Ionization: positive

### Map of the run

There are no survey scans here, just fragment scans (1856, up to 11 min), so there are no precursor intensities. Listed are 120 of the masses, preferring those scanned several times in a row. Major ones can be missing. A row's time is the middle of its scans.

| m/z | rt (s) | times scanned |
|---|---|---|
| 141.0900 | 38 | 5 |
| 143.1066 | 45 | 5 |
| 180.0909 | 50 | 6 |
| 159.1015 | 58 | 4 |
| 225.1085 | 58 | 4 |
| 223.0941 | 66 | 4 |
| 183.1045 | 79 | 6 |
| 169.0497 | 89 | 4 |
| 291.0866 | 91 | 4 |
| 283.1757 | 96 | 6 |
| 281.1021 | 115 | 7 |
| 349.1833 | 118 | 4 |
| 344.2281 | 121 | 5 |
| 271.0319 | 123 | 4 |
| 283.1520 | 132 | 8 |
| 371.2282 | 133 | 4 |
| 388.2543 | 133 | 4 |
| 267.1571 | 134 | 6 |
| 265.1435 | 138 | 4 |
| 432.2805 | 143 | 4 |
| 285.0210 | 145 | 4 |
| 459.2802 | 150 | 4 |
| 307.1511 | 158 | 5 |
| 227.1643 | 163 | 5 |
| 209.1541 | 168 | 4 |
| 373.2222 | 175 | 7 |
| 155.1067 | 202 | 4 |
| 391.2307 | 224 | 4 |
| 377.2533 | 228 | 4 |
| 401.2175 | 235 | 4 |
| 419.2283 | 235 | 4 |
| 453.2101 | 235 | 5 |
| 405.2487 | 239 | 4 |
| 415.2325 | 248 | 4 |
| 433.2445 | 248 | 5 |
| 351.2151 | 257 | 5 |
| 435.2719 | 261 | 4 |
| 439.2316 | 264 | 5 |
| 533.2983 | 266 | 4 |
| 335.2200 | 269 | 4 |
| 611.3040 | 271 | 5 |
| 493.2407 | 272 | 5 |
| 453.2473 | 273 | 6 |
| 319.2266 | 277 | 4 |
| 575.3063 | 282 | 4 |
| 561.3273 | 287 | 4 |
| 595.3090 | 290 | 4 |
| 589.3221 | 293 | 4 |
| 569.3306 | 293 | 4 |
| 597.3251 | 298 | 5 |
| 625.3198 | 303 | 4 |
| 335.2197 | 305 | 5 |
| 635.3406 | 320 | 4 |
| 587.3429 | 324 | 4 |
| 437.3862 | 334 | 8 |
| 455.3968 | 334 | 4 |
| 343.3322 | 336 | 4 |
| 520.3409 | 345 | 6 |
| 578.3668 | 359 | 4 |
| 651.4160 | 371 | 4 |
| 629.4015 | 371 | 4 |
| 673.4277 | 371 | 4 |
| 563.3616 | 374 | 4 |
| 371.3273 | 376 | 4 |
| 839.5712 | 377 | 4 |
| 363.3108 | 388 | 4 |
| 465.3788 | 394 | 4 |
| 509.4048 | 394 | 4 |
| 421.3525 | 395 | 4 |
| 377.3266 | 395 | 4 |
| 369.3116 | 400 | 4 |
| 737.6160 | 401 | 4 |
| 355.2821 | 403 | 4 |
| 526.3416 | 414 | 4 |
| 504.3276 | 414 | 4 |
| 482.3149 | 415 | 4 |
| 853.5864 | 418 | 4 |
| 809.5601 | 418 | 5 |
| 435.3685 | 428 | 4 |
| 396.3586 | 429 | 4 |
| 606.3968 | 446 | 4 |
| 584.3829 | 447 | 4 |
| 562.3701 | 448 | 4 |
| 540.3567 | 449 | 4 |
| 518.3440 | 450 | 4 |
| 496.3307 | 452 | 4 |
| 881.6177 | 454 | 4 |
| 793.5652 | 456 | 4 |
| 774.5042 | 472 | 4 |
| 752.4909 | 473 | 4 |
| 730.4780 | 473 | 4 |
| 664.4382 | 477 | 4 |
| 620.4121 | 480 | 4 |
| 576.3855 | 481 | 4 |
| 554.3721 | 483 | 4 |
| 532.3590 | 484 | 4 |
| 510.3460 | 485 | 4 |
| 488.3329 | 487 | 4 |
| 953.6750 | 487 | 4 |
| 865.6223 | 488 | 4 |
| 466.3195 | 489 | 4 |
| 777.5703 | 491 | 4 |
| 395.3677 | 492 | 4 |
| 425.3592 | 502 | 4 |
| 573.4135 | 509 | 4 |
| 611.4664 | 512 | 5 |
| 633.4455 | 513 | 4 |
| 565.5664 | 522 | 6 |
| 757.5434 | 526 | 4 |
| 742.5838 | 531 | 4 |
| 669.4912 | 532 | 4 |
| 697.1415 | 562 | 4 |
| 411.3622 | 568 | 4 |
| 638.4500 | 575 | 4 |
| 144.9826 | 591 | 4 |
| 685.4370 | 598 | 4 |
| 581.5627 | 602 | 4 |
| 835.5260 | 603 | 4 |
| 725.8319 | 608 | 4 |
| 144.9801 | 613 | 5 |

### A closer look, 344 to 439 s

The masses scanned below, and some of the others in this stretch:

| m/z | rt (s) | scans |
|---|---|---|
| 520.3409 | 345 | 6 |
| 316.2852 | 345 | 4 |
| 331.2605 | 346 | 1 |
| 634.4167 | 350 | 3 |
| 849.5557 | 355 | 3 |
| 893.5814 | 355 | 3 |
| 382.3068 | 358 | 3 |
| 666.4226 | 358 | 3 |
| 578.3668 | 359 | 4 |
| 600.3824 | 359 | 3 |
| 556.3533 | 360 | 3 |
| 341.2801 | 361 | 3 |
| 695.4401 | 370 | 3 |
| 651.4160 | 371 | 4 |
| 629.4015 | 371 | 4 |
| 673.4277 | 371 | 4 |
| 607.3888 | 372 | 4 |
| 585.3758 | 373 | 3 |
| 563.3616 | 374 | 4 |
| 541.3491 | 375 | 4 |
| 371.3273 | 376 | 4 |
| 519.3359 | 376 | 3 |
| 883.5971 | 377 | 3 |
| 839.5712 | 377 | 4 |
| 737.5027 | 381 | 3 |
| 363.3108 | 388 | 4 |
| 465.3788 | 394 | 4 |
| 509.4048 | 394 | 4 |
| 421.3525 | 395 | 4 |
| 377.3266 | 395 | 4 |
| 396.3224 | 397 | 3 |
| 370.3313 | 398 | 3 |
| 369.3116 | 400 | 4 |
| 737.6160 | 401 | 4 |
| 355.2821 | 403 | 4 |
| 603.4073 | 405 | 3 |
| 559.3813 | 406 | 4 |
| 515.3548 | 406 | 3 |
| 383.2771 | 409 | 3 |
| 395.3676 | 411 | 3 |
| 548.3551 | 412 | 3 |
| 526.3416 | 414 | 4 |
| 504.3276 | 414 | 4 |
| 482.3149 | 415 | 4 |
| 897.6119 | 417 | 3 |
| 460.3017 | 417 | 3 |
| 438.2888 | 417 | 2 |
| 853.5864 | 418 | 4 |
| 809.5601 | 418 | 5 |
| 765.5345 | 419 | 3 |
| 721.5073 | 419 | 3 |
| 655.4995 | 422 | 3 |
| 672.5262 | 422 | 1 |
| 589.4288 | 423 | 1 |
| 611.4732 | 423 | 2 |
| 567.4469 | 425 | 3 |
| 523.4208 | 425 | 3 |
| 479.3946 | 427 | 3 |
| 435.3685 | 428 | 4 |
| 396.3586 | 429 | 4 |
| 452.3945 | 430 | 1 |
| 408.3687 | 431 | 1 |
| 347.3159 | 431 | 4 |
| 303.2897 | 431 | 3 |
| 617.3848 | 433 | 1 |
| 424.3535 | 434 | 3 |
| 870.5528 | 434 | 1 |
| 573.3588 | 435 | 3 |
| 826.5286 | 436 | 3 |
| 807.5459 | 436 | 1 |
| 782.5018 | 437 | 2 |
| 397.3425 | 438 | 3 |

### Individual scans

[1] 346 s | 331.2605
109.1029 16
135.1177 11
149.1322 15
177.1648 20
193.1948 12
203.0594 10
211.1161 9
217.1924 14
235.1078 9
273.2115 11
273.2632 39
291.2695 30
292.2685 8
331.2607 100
Tentative composition C20H36NaO2+.

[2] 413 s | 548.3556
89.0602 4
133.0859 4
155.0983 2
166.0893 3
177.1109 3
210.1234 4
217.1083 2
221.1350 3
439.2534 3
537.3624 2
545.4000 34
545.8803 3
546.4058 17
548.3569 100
Low-mass fragments fit 133.0859 C6H13O3+, 89.0602 C4H9O2+.

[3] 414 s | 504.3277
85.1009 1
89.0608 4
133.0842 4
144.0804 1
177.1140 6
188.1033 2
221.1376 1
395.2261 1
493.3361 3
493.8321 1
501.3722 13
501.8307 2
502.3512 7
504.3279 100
Low-mass fragments fit 144.0804 C10H10N+, 85.1009 C6H13+.

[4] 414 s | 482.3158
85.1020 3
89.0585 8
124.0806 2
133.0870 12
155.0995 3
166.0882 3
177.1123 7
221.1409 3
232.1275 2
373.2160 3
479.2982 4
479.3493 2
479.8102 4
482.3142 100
Low-mass fragments fit 85.1020 C6H13+.

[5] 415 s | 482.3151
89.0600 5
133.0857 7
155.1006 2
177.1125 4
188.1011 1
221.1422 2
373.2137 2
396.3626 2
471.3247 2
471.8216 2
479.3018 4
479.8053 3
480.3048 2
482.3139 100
Low-mass fragments fit 89.0600 C4H9O2+. Possible markers: 89.0600 (polyethylene glycol unit).

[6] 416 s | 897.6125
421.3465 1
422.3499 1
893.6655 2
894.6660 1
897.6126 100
Tentative composition C44H90NaO16+. Another ion of the same compound would help confirm this.

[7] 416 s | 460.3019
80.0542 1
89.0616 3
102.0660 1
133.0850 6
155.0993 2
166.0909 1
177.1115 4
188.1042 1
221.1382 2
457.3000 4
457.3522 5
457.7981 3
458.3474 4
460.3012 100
Low-mass fragments fit 102.0660 C3H8N3O+.

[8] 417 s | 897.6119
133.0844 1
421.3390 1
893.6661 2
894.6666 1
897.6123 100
Tentative composition C44H90NaO16+. Another ion of the same compound would help confirm this.

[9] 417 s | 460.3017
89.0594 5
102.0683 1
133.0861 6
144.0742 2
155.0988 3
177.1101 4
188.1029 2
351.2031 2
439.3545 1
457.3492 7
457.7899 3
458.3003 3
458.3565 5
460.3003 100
Low-mass fragments fit 133.0861 C6H13O3+, 89.0594 C4H9O2+. Possible markers: 133.0861 (polyethylene glycol unit), 89.0594 (polyethylene glycol unit).

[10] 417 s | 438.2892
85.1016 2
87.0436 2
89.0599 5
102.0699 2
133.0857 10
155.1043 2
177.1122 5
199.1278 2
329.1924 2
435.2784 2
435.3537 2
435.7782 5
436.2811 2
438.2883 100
Low-mass fragments fit 89.0599 C4H9O2+, 87.0436 C4H7O2+, 85.1016 C6H13+. Possible markers: 89.0599 (polyethylene glycol unit).

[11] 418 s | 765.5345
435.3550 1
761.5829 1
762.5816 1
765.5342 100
Tentative composition C38H78NaO13+. Another ion of the same compound would help confirm this.

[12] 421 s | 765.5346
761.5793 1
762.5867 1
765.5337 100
Tentative composition C38H78NaO13+. Another ion of the same compound would help confirm this.

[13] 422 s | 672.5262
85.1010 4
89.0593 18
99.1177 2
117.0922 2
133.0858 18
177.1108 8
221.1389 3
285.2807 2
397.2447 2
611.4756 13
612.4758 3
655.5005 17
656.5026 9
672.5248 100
Tentative composition C34H74NO11+. A better scan would help confirm this.
Annotated peaks:
- 85.1010: C6H13+
- 89.0593: C4H9O2+
- 99.1177: C7H15+
- 133.0858: C6H13O3+
- 221.1389: C10H21O5+
- 611.4756: C32H67O10+ (C2H7NO lost)
- 655.5005: C34H71O11+ (NH3 lost)
- 672.5248: C34H74NO11+ (precursor)
Structure candidates for C34H70O11 [M+NH4]+, most likely first:
- CCCCCCCCCCCCCCOCCOCCOCCOCCOCCOCCOCCOCCOCCOCCO: 15%
- something else: 85%

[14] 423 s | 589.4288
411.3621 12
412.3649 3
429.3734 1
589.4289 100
Tentative composition C30H62NaO9+. Another ion of the same compound would help confirm this.

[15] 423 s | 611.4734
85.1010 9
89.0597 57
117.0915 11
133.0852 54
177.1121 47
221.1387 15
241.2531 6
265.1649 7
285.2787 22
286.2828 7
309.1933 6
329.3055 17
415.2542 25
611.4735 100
[M+H]+ of C32H66O10; probably CCCCCCCCCCCCCCOCCOCCOCCOCCOCCOCCOCCOCCOCCO or a near isomer.
Annotated peaks:
- 85.1010: C6H13+
- 89.0597: C4H9O2+
- 117.0915: C6H13O2+
- 133.0852: C6H13O3+
- 177.1121: C8H17O4+
- 221.1387: C10H21O5+
- 241.2531: C16H33O+
- 265.1649: C12H25O6+
- 285.2787: C18H37O2+
- 329.3055: C20H41O3+
- 415.2542: C18H39O10+
- 611.4735: C32H67O10+ (precursor)

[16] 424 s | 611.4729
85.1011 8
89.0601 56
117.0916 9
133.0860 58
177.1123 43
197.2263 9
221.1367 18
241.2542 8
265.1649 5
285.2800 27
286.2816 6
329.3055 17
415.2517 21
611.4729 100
[M+H]+ of C32H66O10; probably CCCCCCCCCCCCCCOCCOCCOCCOCCOCCOCCOCCOCCOCCO or a near isomer.
Annotated peaks:
- 85.1011: C6H13+
- 89.0601: C4H9O2+
- 117.0916: C6H13O2+
- 133.0860: C6H13O3+
- 177.1123: C8H17O4+
- 197.2263: C14H29+
- 265.1649: C12H25O6+
- 285.2800: C18H37O2+
- 329.3055: C20H41O3+
- 611.4729: C32H67O10+ (precursor)

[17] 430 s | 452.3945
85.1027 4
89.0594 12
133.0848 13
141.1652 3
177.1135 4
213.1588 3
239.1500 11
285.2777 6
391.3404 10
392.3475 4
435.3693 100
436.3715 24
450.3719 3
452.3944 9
Tentative composition C24H54NO6+. A better scan would help confirm this.
Annotated peaks:
- 239.1500: C10H23O6+
- 391.3404: C22H47O5+ (C2H7NO lost)
- 435.3693: C24H51O6+ (NH3 lost)
- 452.3944: C24H54NO6+ (precursor)
Structure candidates for C24H50O6 [M+NH4]+, most likely first:
- CCCCCCCCCCCCCCOCCOCCOCCOCCOCCO: 25%
- something else: 75%

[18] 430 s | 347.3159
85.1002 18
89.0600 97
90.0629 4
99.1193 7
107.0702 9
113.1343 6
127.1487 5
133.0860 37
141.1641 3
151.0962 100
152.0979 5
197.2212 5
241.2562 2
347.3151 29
[M+H]+ of C20H42O4; probably 2-[2-(2-tetradecoxyethoxy)ethoxy]ethanol, CCCCCCCCCCCCCCOCCOCCOCCO or a near isomer.
Annotated peaks:
- 107.0702: C4H11O3+
- 127.1487: C9H19+
- 151.0962: C6H15O4+
- 347.3151: C20H43O4+ (precursor)

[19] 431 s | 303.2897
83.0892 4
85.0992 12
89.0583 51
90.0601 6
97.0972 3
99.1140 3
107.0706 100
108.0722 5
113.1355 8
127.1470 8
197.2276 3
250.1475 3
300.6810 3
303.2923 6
Tentative composition C18H39O3+. A better scan would help confirm this.
Annotated peaks:
- 107.0706: C4H11O3+
- 303.2923: C18H39O3+ (precursor)
Structure candidates for C18H38O3 [M+H]+, most likely first:
- 2-(2-tetradecoxyethoxy)ethanol, CCCCCCCCCCCCCCOCCOCCO: 10%
- 2-methoxy-3-tetradecoxypropan-1-ol, CCCCCCCCCCCCCCOCC(CO)OC: 6%
- 2-(2-tetradecan-4-yloxyethoxy)ethanol, CCCCCCCCCCC(CCC)OCCOCCO: 5%
- 2-(2-tetradecan-7-yloxyethoxy)ethanol, CCCCCCCC(CCCCCC)OCCOCCO: 3%
- 2-[2-(8-ethyldodecan-6-yloxy)ethoxy]ethanol, CCCCCC(CC(CC)CCCC)OCCOCCO: 3%
- something else: 73%

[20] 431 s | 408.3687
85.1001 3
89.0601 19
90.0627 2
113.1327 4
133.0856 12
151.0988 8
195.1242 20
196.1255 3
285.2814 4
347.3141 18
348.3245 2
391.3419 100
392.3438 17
Tentatively 2-[2-[2-(2-tetradecoxyethoxy)ethoxy]ethoxy]ethanol, CCCCCCCCCCCCCCOCCOCCOCCOCCO or a related isomer (C22H46O5, [M+NH4]+).
Annotated peaks:
- 391.3419: C22H47O5+ (NH3 lost)

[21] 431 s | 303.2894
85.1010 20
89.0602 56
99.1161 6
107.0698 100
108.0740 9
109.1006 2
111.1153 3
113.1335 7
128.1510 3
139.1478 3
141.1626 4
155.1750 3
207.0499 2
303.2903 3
Tentatively 2-(2-tetradecoxyethoxy)ethanol, CCCCCCCCCCCCCCOCCOCCO or a related isomer (C18H38O3, [M+H]+).
Annotated peaks:
- 85.1010: C6H13+
- 99.1161: C7H15+
- 107.0698: C4H11O3+
- 113.1335: C8H17+
- 303.2903: C18H39O3+ (precursor)

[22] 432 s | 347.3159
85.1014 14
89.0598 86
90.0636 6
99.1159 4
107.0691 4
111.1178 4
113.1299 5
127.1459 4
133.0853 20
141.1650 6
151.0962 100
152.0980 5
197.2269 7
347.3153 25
[M+H]+ of C20H42O4; probably 2-[2-(2-tetradecoxyethoxy)ethoxy]ethanol, CCCCCCCCCCCCCCOCCOCCOCCO or a near isomer.
Annotated peaks:
- 85.1014: C6H13+
- 111.1178: C8H15+
- 151.0962: C6H15O4+
- 197.2269: C14H29+
- 347.3153: C20H43O4+ (precursor)

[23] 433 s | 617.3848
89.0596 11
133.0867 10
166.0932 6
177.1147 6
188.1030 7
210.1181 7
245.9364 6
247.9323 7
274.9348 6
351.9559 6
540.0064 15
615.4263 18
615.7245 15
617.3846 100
Low-mass fragments fit 133.0867 C6H13O3+, 89.0596 C4H9O2+. Possible markers: 133.0867 (polyethylene glycol unit), 89.0596 (polyethylene glycol unit).

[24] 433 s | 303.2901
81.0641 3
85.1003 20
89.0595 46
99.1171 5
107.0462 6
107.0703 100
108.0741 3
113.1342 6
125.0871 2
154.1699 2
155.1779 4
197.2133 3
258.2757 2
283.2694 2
Tentative composition C18H39O3+. A better scan would help confirm this.
Annotated peaks:
- 85.1003: C6H13+
- 99.1171: C7H15+
- 107.0703: C4H11O3+
Structure candidates for C18H38O3 [M+H]+, most likely first:
- 2-(2-tetradecoxyethoxy)ethanol, CCCCCCCCCCCCCCOCCOCCO: 10%
- 2-methoxy-3-tetradecoxypropan-1-ol, CCCCCCCCCCCCCCOCC(CO)OC: 6%
- 2-(2-tetradecan-4-yloxyethoxy)ethanol, CCCCCCCCCCC(CCC)OCCOCCO: 5%
- 2-(2-tetradecan-7-yloxyethoxy)ethanol, CCCCCCCC(CCCCCC)OCCOCCO: 3%
- 2-[2-(8-ethyldodecan-6-yloxy)ethoxy]ethanol, CCCCCC(CC(CC)CCCC)OCCOCCO: 3%
- something else: 73%

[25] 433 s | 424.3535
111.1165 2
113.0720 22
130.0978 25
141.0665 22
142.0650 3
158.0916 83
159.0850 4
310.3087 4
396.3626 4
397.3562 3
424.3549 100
Ion formula C24H46N3O3+; adduct and structure open. A better scan would help confirm this.
Annotated peaks:
- 113.0720: C5H9N2O+
- 130.0978: C5H12N3O+
- 141.0665: C6H9N2O2+
- 142.0650: C10H8N+
- 158.0916: C6H12N3O2+
- 424.3549: C24H46N3O3+ (precursor)

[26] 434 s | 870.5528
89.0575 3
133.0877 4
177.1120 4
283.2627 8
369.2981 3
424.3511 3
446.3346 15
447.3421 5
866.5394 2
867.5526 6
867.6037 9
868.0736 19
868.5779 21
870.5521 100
No confident match or formula.

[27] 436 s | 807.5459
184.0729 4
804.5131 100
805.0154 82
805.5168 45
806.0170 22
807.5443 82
Tentative composition C40H80NaO14+. Another ion of the same compound would help confirm this.

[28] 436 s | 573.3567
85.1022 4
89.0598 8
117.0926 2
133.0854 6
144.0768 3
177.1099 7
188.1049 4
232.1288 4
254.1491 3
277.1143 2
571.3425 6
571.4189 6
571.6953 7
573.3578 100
Low-mass fragments fit 144.0768 C5H10N3O2+, 89.0598 C4H9O2+. Possible markers: 89.0598 (polyethylene glycol unit).

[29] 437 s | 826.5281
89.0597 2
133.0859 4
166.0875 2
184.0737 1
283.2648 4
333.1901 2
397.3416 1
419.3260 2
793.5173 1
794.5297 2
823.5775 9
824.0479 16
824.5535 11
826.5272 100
Low-mass fragments fit 133.0859 C6H13O3+, 89.0597 C4H9O2+. Possible markers: 133.0859 (polyethylene glycol unit).

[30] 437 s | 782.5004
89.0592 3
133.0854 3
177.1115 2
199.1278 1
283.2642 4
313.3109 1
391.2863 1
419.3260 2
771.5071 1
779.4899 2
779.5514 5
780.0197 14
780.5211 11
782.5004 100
Low-mass fragments fit 89.0592 C4H9O2+. Possible markers: 89.0592 (polyethylene glycol unit).

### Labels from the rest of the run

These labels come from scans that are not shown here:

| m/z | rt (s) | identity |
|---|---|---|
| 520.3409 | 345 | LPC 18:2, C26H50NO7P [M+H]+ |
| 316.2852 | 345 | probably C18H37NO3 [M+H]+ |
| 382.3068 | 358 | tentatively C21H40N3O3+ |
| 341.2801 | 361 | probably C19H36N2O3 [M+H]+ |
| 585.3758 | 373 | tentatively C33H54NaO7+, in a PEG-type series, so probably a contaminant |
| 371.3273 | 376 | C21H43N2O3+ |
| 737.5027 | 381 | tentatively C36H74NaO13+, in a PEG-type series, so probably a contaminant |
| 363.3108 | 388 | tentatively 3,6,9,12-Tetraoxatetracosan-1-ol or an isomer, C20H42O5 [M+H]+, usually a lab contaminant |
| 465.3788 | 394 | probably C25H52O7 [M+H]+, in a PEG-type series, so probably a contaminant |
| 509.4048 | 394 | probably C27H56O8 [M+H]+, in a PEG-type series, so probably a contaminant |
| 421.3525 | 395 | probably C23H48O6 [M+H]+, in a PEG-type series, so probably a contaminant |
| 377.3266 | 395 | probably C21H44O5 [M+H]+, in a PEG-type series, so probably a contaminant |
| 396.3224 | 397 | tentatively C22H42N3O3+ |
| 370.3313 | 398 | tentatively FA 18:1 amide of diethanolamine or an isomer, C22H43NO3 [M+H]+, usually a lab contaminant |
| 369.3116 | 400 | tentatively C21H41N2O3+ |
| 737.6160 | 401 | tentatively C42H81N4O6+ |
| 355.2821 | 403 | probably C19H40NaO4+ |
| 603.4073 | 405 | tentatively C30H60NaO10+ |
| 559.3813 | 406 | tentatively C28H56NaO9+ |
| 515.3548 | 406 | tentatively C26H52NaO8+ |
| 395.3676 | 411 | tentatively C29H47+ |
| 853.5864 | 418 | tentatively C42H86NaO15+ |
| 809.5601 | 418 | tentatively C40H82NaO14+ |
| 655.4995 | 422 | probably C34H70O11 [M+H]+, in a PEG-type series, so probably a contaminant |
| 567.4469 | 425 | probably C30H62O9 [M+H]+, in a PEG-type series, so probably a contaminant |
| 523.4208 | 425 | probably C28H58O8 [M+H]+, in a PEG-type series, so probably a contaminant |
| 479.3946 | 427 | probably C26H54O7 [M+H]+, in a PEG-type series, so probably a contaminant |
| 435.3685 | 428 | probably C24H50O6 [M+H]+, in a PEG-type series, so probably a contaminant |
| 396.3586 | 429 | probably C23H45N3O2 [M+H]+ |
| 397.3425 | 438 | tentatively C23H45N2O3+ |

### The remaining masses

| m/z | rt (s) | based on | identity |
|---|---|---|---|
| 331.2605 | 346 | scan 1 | tentatively C20H36NaO2+ |
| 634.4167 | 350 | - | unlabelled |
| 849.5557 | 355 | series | likely a PEG-type polymer or detergent, in a series with steps of C2H4O |
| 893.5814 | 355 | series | likely a PEG-type polymer or detergent, in a series with steps of C2H4O |
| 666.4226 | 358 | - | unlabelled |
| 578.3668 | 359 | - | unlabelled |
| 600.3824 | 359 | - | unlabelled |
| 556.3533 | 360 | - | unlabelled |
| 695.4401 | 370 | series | likely a PEG-type polymer or detergent, in a series with steps of C2H4O |
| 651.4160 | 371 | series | likely a PEG-type polymer or detergent, in a series with steps of C2H4O |
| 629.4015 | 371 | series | likely a PEG-type polymer or detergent, in a series with steps of C2H4O |
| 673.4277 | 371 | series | likely a PEG-type polymer or detergent, in a series with steps of C2H4O |
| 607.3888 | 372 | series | likely a PEG-type polymer or detergent, in a series with steps of C2H4O |
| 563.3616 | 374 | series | likely a PEG-type polymer or detergent, in a series with steps of C2H4O |
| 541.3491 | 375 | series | likely a PEG-type polymer or detergent, in a series with steps of C2H4O |
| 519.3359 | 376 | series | likely a PEG-type polymer or detergent, in a series with steps of C2H4O |
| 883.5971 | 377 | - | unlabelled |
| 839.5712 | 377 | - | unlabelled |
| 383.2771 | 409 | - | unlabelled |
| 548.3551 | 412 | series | likely a PEG-type polymer or detergent, in a series with steps of C2H4O |
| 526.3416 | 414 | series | likely a PEG-type polymer or detergent, in a series with steps of C2H4O |
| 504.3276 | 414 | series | likely a PEG-type polymer or detergent, in a series with steps of C2H4O |
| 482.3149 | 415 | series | likely a PEG-type polymer or detergent, in a series with steps of C2H4O |
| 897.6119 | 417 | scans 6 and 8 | tentatively C44H90NaO16+ |
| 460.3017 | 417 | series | likely a PEG-type polymer or detergent, in a series with steps of C2H4O |
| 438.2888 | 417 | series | likely a PEG-type polymer or detergent, in a series with steps of C2H4O |
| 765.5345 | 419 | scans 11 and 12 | tentatively C38H78NaO13+ |
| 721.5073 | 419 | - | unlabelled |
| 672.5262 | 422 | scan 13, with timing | probably [M+NH4]+ of the molecule that gives 655.4995 (C34H70O11), in a PEG-type series, so probably a contaminant |
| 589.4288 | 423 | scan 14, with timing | probably [M+Na]+ of the molecule that gives 567.4469 (C30H62O9), in a PEG-type series, so probably a contaminant |
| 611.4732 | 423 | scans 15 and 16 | likely CCCCCCCCCCCCCCOCCOCCOCCOCCOCCOCCOCCOCCOCCO or an isomer, C32H66O10 [M+H]+, usually a lab contaminant |
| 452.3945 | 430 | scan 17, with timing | probably [M+NH4]+ of the molecule that gives 435.3685 (C24H50O6), in a PEG-type series, so probably a contaminant |
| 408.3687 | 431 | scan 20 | tentatively 2-[2-[2-(2-tetradecoxyethoxy)ethoxy]ethoxy]ethanol or an isomer, C22H46O5 [M+NH4]+, usually a lab contaminant |
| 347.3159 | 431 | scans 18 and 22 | likely 2-[2-(2-tetradecoxyethoxy)ethoxy]ethanol or an isomer, C20H42O4 [M+H]+, usually a lab contaminant |
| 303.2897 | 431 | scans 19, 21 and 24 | tentatively 2-(2-tetradecoxyethoxy)ethanol or an isomer, C18H38O3 [M+H]+, usually a lab contaminant |
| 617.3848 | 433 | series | likely a PEG-type polymer or detergent, in a series with steps of C2H4O |
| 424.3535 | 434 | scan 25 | probably C24H46N3O3+ |
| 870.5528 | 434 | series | likely a PEG-type polymer or detergent, in a series with steps of C2H4O |
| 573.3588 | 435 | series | likely a PEG-type polymer or detergent, in a series with steps of C2H4O |
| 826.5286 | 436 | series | likely a PEG-type polymer or detergent, in a series with steps of C2H4O |
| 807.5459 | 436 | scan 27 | tentatively C40H80NaO14+ |
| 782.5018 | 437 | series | likely a PEG-type polymer or detergent, in a series with steps of C2H4O |

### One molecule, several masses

- At 422 s, 2 masses probably come from one molecule, C34H70O11, in a PEG-type series, so probably a contaminant: 655.4995 [M+H]+ and 672.5262 [M+NH4]+.
- At 425 s, 2 masses probably come from one molecule, C30H62O9, in a PEG-type series, so probably a contaminant: 567.4469 [M+H]+ and 589.4288 [M+Na]+.
- At 428 s, 2 masses probably come from one molecule, C24H50O6, in a PEG-type series, so probably a contaminant: 435.3685 [M+H]+ and 452.3945 [M+NH4]+.